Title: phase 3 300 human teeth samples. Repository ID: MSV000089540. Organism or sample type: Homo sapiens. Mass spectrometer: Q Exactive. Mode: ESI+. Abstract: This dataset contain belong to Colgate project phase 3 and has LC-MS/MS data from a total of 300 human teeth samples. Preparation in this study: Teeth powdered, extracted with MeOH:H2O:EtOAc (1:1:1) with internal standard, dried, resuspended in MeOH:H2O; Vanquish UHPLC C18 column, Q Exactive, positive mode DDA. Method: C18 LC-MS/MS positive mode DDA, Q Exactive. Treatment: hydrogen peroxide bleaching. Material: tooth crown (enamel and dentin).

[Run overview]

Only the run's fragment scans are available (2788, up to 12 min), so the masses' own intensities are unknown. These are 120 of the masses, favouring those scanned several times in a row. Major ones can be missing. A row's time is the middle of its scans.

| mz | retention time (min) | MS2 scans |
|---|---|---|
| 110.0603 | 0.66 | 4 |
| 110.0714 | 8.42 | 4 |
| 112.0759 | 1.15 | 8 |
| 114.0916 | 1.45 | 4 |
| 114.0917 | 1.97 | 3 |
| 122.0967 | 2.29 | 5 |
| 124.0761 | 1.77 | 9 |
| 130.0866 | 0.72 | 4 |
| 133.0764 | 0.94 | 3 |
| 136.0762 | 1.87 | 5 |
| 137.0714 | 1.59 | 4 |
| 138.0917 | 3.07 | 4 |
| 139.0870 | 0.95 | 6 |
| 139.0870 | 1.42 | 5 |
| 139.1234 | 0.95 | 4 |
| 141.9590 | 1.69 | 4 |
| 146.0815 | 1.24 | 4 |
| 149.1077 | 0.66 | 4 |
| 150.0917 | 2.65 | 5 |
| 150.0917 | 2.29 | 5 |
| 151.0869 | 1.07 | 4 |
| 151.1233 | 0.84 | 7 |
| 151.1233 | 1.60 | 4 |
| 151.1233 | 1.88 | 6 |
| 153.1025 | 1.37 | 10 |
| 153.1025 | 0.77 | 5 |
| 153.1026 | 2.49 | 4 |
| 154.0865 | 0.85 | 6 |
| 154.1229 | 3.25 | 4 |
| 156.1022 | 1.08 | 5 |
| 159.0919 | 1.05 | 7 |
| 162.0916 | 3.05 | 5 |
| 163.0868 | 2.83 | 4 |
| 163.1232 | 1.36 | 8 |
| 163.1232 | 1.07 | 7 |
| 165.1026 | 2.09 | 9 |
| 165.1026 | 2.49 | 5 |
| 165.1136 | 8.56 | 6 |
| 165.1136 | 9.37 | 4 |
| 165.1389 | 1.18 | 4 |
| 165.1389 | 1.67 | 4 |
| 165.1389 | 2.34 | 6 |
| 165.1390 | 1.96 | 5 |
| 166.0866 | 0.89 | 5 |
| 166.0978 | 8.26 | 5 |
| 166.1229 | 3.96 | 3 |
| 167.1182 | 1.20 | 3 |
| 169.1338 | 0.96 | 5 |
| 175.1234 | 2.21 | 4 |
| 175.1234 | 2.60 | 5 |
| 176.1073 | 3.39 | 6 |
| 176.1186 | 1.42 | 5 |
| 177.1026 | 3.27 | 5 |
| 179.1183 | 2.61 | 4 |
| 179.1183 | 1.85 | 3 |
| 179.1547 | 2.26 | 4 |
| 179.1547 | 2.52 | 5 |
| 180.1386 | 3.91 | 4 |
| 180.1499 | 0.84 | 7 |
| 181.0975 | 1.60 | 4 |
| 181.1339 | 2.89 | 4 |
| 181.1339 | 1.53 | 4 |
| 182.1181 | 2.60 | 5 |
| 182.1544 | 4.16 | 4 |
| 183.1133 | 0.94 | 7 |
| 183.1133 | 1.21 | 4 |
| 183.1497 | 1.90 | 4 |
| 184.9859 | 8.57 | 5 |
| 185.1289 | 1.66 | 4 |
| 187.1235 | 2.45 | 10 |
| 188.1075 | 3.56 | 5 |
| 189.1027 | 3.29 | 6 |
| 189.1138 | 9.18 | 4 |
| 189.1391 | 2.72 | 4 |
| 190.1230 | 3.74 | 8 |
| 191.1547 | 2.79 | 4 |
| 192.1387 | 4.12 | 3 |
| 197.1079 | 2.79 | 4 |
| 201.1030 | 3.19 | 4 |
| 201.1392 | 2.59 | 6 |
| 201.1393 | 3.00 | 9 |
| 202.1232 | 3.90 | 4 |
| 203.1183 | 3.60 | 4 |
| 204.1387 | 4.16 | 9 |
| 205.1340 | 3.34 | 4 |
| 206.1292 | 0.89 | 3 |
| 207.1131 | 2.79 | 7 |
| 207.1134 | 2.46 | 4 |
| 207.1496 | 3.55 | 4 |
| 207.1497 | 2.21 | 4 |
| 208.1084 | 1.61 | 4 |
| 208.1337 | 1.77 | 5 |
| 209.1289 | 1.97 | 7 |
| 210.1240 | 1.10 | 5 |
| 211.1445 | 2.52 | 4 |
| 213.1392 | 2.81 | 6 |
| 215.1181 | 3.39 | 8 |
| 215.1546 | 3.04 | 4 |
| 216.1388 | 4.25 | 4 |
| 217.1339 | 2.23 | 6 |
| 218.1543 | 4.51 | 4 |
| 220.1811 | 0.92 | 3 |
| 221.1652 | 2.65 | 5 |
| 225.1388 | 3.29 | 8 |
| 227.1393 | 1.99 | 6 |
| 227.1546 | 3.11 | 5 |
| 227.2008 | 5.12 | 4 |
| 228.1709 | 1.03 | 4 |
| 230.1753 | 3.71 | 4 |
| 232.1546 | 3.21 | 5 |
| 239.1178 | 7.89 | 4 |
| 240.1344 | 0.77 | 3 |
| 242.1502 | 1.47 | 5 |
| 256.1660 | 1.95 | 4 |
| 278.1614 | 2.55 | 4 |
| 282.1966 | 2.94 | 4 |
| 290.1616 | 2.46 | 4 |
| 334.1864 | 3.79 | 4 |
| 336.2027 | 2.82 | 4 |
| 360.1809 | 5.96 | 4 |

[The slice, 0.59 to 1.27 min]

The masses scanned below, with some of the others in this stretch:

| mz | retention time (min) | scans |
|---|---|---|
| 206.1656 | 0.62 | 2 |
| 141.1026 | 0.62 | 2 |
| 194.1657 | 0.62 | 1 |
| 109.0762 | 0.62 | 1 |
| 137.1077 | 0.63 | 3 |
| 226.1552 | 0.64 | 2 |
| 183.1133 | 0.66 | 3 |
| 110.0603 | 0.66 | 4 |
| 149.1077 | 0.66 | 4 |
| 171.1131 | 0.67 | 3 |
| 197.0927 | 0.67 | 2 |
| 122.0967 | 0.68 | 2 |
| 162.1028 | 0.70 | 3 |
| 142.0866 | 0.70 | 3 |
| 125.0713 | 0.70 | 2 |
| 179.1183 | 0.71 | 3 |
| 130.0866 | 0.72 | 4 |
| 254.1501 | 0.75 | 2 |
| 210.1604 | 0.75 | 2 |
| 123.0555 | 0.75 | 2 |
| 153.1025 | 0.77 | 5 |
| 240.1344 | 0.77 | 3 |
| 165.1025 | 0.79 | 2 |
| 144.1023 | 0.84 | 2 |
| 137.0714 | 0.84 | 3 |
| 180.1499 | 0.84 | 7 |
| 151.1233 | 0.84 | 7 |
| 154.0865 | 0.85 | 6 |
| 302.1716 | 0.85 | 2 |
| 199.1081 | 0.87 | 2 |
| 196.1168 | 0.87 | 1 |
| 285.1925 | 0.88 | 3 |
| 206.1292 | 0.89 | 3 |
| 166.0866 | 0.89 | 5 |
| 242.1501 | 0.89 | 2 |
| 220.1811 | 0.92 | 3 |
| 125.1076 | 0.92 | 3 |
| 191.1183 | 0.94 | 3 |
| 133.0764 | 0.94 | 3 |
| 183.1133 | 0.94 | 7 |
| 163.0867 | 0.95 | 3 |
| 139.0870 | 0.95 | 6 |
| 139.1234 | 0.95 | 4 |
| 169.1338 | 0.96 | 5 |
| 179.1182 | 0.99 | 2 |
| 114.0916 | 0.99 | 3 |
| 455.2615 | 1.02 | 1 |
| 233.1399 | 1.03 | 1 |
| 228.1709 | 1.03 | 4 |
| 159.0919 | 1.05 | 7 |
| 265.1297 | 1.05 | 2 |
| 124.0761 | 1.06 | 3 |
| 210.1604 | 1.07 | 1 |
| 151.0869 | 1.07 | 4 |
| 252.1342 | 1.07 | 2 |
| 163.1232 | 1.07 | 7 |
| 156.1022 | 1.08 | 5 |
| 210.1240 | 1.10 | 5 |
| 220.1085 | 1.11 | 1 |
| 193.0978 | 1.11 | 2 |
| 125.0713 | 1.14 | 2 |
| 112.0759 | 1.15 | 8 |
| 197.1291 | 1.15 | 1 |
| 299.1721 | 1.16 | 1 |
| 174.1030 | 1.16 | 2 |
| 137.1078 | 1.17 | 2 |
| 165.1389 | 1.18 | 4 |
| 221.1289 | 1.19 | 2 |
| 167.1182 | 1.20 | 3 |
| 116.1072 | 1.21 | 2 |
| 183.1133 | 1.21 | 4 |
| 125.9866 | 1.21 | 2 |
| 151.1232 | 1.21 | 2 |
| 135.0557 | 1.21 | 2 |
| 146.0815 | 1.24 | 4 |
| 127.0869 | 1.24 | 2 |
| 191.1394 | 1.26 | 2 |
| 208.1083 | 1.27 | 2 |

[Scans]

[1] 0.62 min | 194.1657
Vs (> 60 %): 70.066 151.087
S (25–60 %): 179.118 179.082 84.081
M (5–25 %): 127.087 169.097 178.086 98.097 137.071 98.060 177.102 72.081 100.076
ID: Fragments with one fitting formula: 98.097 C6H12N+, 84.081 C5H10N+, 72.081 C4H10N+, 70.066 C4H8N+. Commonly read as 84.081 (lysine or pipecolate immonium), 70.066 (proline immonium), though other structures fit. No confident formula. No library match.

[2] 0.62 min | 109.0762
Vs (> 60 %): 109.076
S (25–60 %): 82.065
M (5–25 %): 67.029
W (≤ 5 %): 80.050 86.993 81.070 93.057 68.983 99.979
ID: Ion formula C6H9N2+; adduct and structure open.
Peak formulas, by exact mass: 109.076 = C6H9N2+ (precursor) | 82.065 = C5H8N+ | 80.050 = C5H6N+ | 67.029 = C3H3N2+

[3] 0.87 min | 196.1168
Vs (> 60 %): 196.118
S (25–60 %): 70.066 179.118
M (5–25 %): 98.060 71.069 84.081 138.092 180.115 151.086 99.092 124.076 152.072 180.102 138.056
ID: Ion formula probably C10H15N2O2+. What was isolated is the M+1 isotope of that ion.

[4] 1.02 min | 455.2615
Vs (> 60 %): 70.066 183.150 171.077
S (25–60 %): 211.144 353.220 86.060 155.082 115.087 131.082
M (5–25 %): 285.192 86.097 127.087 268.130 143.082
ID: C20H35N6O6+; most likely C20H34N6O6 as [M+H]+. No structure assigned. Class: Polypeptides.
Peak formulas, by exact mass: 353.220 = C17H29N4O4+ | 285.192 = C13H25N4O3+ | 268.130 = C12H18N3O4+ | 211.144 = C11H19N2O2+ | 183.150 = C10H19N2O+ | 171.077 = C7H11N2O3+ | 155.082 = C7H11N2O2+ | 143.082 = C6H11N2O2+ | 131.082 = C5H11N2O2+ | 127.087 = C6H11N2O+ | 115.087 = C5H11N2O+ | 86.097 = C5H12N+ | 86.060 = C4H8NO+ | 70.066 = C4H8N+

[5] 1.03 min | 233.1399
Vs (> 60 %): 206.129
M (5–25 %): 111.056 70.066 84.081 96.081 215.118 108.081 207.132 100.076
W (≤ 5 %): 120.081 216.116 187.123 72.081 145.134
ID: Ion formula C12H17N4O+; adduct and structure open.
Peak formulas, by exact mass: 206.129 = C11H16N3O+ | 120.081 = C8H10N+ | 111.056 = C5H7N2O+ | 108.081 = C7H10N+ | 100.076 = C5H10NO+ | 96.081 = C6H10N+ | 84.081 = C5H10N+ | 70.066 = C4H8N+

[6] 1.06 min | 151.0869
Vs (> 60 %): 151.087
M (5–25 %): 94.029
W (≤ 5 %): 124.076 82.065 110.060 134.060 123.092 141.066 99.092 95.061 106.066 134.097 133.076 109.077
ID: Ion formula C8H11N2O+; adduct and structure open.
Peak formulas, by exact mass: 151.087 = C8H11N2O+ (precursor) | 134.060 = C8H8NO+ | 133.076 = C8H9N2+ | 124.076 = C7H10NO+ | 123.092 = C7H11N2+ | 110.060 = C6H8NO+ | 109.077 = C6H9N2+ | 106.066 = C7H8N+ | 95.061 = C5H7N2+ | 94.029 = C5H4NO+ | 82.065 = C5H8N+

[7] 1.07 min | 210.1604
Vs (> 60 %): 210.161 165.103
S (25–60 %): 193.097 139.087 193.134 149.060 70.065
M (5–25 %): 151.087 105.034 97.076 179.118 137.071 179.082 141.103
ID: Ion formula C11H20N3O+; adduct and structure open. This ion alone may not settle the call.
Peak formulas, by exact mass: 210.161 = C11H20N3O+ (precursor) | 193.134 = C11H17N2O+ | 179.118 = C10H15N2O+ | 165.103 = C9H13N2O+ | 151.087 = C8H11N2O+ | 141.103 = C7H13N2O+ | 139.087 = C7H11N2O+ | 137.071 = C7H9N2O+ | 105.034 = C7H5O+ | 97.076 = C5H9N2+ | 70.065 = C4H8N+

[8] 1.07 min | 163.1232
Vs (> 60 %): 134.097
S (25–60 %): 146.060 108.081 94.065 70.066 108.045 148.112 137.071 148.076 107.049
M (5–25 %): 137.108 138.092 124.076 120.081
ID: Ion formula C10H15N2+; adduct and structure open.
Peak formulas, by exact mass: 137.108 = C8H13N2+ | 134.097 = C9H12N+ | 120.081 = C8H10N+ | 108.081 = C7H10N+ | 94.065 = C6H8N+ | 70.066 = C4H8N+

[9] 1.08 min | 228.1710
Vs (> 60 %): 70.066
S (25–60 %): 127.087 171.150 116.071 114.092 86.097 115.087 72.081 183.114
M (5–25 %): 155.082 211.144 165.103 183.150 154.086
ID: Ion formula probably C11H22N3O2+.
Peak formulas, by exact mass: 211.144 = C11H19N2O2+ | 183.150 = C10H19N2O+ | 183.114 = C9H15N2O2+ | 171.150 = C9H19N2O+ | 165.103 = C9H13N2O+ | 155.082 = C7H11N2O2+ | 154.086 = C8H12NO2+ | 127.087 = C6H11N2O+ | 116.071 = C5H10NO2+ | 115.087 = C5H11N2O+ | 114.092 = C6H12NO+ | 86.097 = C5H12N+ | 72.081 = C4H10N+ | 70.066 = C4H8N+

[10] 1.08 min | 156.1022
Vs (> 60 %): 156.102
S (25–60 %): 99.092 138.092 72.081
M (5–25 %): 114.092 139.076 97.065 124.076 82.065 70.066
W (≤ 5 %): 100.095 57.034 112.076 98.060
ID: C8H14NO2+; most likely C8H13NO2 as [M+H]+. No structure assigned.
Peak formulas, by exact mass: 156.102 = C8H14NO2+ (precursor) | 139.076 = C8H11O2+ | 138.092 = C8H12NO+ | 124.076 = C7H10NO+ | 114.092 = C6H12NO+ | 112.076 = C6H10NO+ | 98.060 = C5H8NO+ | 97.065 = C6H9O+ | 82.065 = C5H8N+ | 72.081 = C4H10N+ | 70.066 = C4H8N+ | 57.034 = C3H5O+

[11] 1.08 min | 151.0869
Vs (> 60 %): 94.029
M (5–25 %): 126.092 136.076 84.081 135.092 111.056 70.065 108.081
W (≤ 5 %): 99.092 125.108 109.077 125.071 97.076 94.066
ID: C8H11N2O+; most likely C8H10N2O as [M+H]+. No structure assigned.
Peak formulas, by exact mass: 125.071 = C6H9N2O+ | 111.056 = C5H7N2O+ | 109.077 = C6H9N2+ | 108.081 = C7H10N+ | 97.076 = C5H9N2+ | 94.066 = C6H8N+ | 94.029 = C5H4NO+ | 84.081 = C5H10N+ | 70.065 = C4H8N+

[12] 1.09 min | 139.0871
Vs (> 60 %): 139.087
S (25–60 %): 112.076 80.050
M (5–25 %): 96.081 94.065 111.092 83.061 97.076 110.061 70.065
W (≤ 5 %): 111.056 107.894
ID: C7H11N2O+; most likely C7H10N2O as [M+H]+. No structure assigned.
Peak formulas, by exact mass: 139.087 = C7H11N2O+ (precursor) | 112.076 = C6H10NO+ | 111.092 = C6H11N2+ | 111.056 = C5H7N2O+ | 110.061 = C6H8NO+ | 97.076 = C5H9N2+ | 96.081 = C6H10N+ | 94.065 = C6H8N+ | 83.061 = C4H7N2+ | 80.050 = C5H6N+ | 70.065 = C4H8N+

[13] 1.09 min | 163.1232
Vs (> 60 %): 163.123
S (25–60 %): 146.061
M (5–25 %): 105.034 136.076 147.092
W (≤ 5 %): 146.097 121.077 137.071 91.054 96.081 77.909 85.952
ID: Ion formula C10H15N2+; adduct and structure open.

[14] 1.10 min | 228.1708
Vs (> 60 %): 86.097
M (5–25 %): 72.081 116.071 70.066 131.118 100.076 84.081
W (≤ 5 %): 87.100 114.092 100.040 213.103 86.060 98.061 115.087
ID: Ion formula C11H22N3O2+; adduct and structure open. A better scan would help confirm this.
Peak formulas, by exact mass: 131.118 = C6H15N2O+ | 116.071 = C5H10NO2+ | 100.076 = C5H10NO+ | 86.097 = C5H12N+ | 84.081 = C5H10N+ | 72.081 = C4H10N+ | 70.066 = C4H8N+

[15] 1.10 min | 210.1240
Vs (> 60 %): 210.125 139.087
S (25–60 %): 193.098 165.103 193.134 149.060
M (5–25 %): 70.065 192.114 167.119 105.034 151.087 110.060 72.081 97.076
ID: Ion formula C10H16N3O2+; adduct and structure open.
Peak formulas, by exact mass: 210.125 = C10H16N3O2+ (precursor) | 193.098 = C10H13N2O2+ | 192.114 = C10H14N3O+ | 167.119 = C9H15N2O+ | 165.103 = C9H13N2O+ | 151.087 = C8H11N2O+ | 149.060 = C9H9O2+ | 139.087 = C7H11N2O+ | 110.060 = C6H8NO+ | 105.034 = C7H5O+ | 97.076 = C5H9N2+ | 72.081 = C4H10N+ | 70.065 = C4H8N+

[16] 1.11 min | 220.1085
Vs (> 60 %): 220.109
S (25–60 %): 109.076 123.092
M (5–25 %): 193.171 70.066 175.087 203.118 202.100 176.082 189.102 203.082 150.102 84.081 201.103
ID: C11H14N3O2+; most likely C11H13N3O2 as [M+H]+. No structure assigned.
Peak formulas, by exact mass: 220.109 = C11H14N3O2+ (precursor) | 203.082 = C11H11N2O2+ | 176.082 = C9H10N3O+ | 175.087 = C10H11N2O+ | 150.102 = C8H12N3+ | 123.092 = C7H11N2+ | 109.076 = C6H9N2+ | 84.081 = C5H10N+ | 70.066 = C4H8N+

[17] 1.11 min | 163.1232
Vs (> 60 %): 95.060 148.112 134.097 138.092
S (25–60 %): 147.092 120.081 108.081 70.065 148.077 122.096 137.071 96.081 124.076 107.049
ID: Ion formula C10H15N2+; adduct and structure open.
Peak formulas, by exact mass: 147.092 = C9H11N2+ | 134.097 = C9H12N+ | 122.096 = C8H12N+ | 120.081 = C8H10N+ | 108.081 = C7H10N+ | 96.081 = C6H10N+ | 95.060 = C5H7N2+ | 70.065 = C4H8N+

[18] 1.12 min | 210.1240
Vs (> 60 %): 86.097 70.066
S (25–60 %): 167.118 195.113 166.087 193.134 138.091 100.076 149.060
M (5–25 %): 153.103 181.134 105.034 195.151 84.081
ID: Ion formula probably C10H16N3O2+.
Peak formulas, by exact mass: 167.118 = C9H15N2O+ | 166.087 = C9H12NO2+ | 153.103 = C8H13N2O+ | 149.060 = C9H9O2+ | 138.091 = C8H12NO+ | 105.034 = C7H5O+ | 100.076 = C5H10NO+ | 86.097 = C5H12N+ | 84.081 = C5H10N+ | 70.066 = C4H8N+

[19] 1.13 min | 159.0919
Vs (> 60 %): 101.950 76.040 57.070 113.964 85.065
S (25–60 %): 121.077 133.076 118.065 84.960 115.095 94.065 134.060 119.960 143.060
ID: Ion formula probably C10H11N2+. Some main peaks are unassigned, so the spectrum may be mixed.

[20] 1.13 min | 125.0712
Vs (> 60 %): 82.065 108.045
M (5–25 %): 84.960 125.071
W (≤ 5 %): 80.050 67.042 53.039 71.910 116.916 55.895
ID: Ion formula C6H9N2O+; adduct and structure open.
Peak formulas, by exact mass: 125.071 = C6H9N2O+ (precursor) | 108.045 = C6H6NO+ | 82.065 = C5H8N+

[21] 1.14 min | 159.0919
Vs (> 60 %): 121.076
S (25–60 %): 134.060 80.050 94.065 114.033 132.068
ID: C10H11N2+; most likely C10H10N2 as [M+H]+. No structure assigned.
Peak formulas, by exact mass: 132.068 = C8H8N2+• | 121.076 = C7H9N2+ | 94.065 = C6H8N+ | 80.050 = C5H6N+

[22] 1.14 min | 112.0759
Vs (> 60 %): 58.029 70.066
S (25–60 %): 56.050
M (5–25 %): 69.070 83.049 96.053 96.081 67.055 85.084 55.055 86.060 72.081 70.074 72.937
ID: Ion formula C6H10NO+; adduct and structure open.
Peak formulas, by exact mass: 86.060 = C4H8NO+ | 83.049 = C5H7O+ | 70.066 = C4H8N+ | 69.070 = C5H9+ | 67.055 = C5H7+ | 58.029 = C2H4NO+ | 56.050 = C3H6N+ | 55.055 = C4H7+

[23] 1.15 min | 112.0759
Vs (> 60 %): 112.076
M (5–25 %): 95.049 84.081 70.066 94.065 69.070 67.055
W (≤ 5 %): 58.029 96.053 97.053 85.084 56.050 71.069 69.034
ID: Ion formula C6H10NO+; adduct and structure open.
Peak formulas, by exact mass: 112.076 = C6H10NO+ (precursor) | 95.049 = C6H7O+ | 94.065 = C6H8N+ | 84.081 = C5H10N+ | 70.066 = C4H8N+ | 69.070 = C5H9+ | 69.034 = C4H5O+ | 67.055 = C5H7+ | 58.029 = C2H4NO+ | 56.050 = C3H6N+

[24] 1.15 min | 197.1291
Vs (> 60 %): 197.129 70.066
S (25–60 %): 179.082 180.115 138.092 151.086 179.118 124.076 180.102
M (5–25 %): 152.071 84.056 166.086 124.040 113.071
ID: Ion formula probably C10H17N2O2+.
Peak formulas, by exact mass: 197.129 = C10H17N2O2+ (precursor) | 180.102 = C10H14NO2+ | 179.118 = C10H15N2O+ | 166.086 = C9H12NO2+ | 152.071 = C8H10NO2+ | 151.086 = C8H11N2O+ | 138.092 = C8H12NO+ | 124.076 = C7H10NO+ | 124.040 = C6H6NO2+ | 113.071 = C5H9N2O+ | 70.066 = C4H8N+

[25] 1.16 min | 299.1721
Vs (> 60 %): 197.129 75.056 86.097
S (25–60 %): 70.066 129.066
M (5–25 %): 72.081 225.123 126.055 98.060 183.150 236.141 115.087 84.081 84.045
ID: C13H23N4O4+; most likely C13H22N4O4 as [M+H]+. No structure assigned.
Peak formulas, by exact mass: 236.141 = C12H18N3O2+ | 225.123 = C11H17N2O3+ | 197.129 = C10H17N2O2+ | 183.150 = C10H19N2O+ | 129.066 = C5H9N2O2+ | 126.055 = C6H8NO2+ | 115.087 = C5H11N2O+ | 98.060 = C5H8NO+ | 86.097 = C5H12N+ | 84.081 = C5H10N+ | 84.045 = C4H6NO+ | 75.056 = C2H7N2O+ | 72.081 = C4H10N+ | 70.066 = C4H8N+

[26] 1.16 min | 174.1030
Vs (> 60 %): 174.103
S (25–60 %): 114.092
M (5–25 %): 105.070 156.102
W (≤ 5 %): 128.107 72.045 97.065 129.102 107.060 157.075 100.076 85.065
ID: Fragments with one fitting formula: 105.070 C8H9+, 97.065 C6H9O+. No confident formula. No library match.

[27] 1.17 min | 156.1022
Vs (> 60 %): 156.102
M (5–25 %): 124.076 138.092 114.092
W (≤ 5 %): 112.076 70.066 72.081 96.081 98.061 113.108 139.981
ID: Ion formula C8H14NO2+; adduct and structure open.
Peak formulas, by exact mass: 156.102 = C8H14NO2+ (precursor) | 138.092 = C8H12NO+ | 124.076 = C7H10NO+ | 114.092 = C6H12NO+ | 112.076 = C6H10NO+ | 98.061 = C5H8NO+ | 96.081 = C6H10N+ | 72.081 = C4H10N+ | 70.066 = C4H8N+

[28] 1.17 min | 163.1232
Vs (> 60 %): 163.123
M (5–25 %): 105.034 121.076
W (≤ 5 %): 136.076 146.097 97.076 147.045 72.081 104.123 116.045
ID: Ion formula probably C10H15N2+.

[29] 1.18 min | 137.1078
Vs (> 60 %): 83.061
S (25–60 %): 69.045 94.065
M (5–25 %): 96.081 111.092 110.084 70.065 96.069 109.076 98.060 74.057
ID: Ion formula probably C8H13N2+.
Peak formulas, by exact mass: 111.092 = C6H11N2+ | 109.076 = C6H9N2+ | 96.081 = C6H10N+ | 94.065 = C6H8N+ | 83.061 = C4H7N2+ | 70.065 = C4H8N+ | 69.045 = C3H5N2+

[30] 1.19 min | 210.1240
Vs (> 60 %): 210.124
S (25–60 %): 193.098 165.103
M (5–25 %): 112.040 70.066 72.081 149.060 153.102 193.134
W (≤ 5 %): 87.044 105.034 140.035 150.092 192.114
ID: Ion formula C10H16N3O2+; adduct and structure open.
Peak formulas, by exact mass: 210.124 = C10H16N3O2+ (precursor) | 193.098 = C10H13N2O2+ | 192.114 = C10H14N3O+ | 165.103 = C9H13N2O+ | 153.102 = C8H13N2O+ | 150.092 = C9H12NO+ | 149.060 = C9H9O2+ | 112.040 = C5H6NO2+ | 105.034 = C7H5O+ | 87.044 = C4H7O2+ | 72.081 = C4H10N+ | 70.066 = C4H8N+

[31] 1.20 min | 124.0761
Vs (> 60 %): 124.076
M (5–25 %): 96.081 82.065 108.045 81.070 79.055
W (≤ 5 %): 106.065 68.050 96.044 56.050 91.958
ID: Ion formula C7H10NO+; adduct and structure open.
Peak formulas, by exact mass: 124.076 = C7H10NO+ (precursor) | 108.045 = C6H6NO+ | 106.065 = C7H8N+ | 96.081 = C6H10N+ | 96.044 = C5H6NO+ | 82.065 = C5H8N+ | 81.070 = C6H9+ | 79.055 = C6H7+ | 68.050 = C4H6N+ | 56.050 = C3H6N+

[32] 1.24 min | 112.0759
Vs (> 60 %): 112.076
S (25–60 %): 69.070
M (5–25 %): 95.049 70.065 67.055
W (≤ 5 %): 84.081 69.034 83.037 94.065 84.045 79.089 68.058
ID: Ion formula C6H10NO+; adduct and structure open.
Peak formulas, by exact mass: 112.076 = C6H10NO+ (precursor) | 95.049 = C6H7O+ | 94.065 = C6H8N+ | 84.081 = C5H10N+ | 84.045 = C4H6NO+ | 70.065 = C4H8N+ | 69.070 = C5H9+ | 69.034 = C4H5O+ | 67.055 = C5H7+

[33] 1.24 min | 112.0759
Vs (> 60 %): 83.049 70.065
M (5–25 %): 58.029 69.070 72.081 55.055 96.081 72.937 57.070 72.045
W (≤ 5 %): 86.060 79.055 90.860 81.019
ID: Ion formula C6H10NO+; adduct and structure open.
Peak formulas, by exact mass: 86.060 = C4H8NO+ | 83.049 = C5H7O+ | 72.045 = C3H6NO+ | 70.065 = C4H8N+ | 69.070 = C5H9+ | 58.029 = C2H4NO+ | 57.070 = C4H9+ | 55.055 = C4H7+
Possible structures (probability): 0.11 3-methyl-N-methylidenebut-2-enamide, C=NC(=O)C=C(C)C as [M+H]+ | 0.04 N-(hydroxymethyl)-3-methylbut-2-enamide, CC(C)=CC(=O)NCO as [M+H-H2O]+ | 0.85 other

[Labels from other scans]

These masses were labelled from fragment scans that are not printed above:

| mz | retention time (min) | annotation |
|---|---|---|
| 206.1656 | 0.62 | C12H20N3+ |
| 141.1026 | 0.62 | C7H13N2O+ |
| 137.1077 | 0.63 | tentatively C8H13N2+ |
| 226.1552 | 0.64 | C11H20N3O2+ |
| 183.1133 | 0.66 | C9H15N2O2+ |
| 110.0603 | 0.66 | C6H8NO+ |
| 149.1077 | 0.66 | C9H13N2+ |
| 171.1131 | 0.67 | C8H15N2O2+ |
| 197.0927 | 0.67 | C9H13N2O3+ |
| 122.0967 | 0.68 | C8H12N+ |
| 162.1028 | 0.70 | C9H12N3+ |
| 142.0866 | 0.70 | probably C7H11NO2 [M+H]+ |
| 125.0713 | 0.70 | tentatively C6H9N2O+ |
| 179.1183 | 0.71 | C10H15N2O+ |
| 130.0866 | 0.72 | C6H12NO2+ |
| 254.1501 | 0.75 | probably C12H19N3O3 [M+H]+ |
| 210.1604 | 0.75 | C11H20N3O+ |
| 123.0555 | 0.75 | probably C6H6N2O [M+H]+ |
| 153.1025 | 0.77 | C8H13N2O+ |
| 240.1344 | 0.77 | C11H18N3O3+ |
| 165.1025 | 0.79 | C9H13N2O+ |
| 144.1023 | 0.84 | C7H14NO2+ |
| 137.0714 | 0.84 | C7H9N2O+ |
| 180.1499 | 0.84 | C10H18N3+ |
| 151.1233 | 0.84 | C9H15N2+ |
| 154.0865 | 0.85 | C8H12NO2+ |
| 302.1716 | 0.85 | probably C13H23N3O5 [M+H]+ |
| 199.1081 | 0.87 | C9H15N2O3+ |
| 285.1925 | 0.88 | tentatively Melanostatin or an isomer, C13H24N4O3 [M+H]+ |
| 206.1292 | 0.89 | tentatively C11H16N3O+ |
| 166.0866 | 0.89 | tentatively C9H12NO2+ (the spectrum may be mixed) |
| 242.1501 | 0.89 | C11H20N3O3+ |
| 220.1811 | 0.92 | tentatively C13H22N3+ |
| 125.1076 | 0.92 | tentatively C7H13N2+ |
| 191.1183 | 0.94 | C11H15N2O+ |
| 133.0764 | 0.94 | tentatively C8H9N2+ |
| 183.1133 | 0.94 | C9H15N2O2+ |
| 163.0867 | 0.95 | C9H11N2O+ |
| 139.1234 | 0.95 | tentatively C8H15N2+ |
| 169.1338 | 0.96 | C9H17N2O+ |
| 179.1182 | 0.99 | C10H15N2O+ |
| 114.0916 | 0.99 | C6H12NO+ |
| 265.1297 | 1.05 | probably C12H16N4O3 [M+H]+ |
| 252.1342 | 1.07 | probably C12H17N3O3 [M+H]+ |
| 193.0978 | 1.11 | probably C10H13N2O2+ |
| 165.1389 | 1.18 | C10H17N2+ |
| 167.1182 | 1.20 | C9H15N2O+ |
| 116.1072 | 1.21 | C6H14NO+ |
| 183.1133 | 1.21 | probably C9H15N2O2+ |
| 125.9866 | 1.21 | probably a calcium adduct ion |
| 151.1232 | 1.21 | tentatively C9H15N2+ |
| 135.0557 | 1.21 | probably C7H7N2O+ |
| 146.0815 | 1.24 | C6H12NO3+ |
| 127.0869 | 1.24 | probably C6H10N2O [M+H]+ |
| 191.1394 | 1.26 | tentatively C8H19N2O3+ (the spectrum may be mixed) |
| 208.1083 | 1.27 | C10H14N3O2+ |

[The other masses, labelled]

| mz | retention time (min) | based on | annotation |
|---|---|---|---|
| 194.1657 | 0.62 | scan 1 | unassigned |
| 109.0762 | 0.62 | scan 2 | C6H9N2+ |
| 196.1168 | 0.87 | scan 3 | perhaps an isotope peak of C10H15N2O2+ |
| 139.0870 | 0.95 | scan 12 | probably C7H10N2O [M+H]+ |
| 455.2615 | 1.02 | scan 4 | probably C20H34N6O6 [M+H]+ |
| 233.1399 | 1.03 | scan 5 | C12H17N4O+ |
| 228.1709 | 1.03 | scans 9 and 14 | tentatively C11H22N3O2+ |
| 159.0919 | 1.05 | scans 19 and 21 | probably C10H10N2 [M+H]+ |
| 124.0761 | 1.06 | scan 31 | C7H10NO+ |
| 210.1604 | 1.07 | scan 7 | probably C11H20N3O+ |
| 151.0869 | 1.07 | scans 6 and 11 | probably C8H10N2O [M+H]+ |
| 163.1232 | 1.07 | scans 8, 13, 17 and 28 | C10H15N2+ |
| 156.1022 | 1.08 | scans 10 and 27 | probably C8H13NO2 [M+H]+ |
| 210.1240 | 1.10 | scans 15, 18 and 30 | C10H16N3O2+ |
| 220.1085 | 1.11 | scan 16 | probably C11H13N3O2 [M+H]+ |
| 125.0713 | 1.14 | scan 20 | C6H9N2O+ |
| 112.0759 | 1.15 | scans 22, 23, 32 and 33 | C6H10NO+ |
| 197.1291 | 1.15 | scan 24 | tentatively C10H17N2O2+ |
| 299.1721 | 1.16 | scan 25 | probably C13H22N4O4 [M+H]+ |
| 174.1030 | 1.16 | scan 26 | unassigned |
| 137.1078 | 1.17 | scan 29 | tentatively C8H13N2+ |
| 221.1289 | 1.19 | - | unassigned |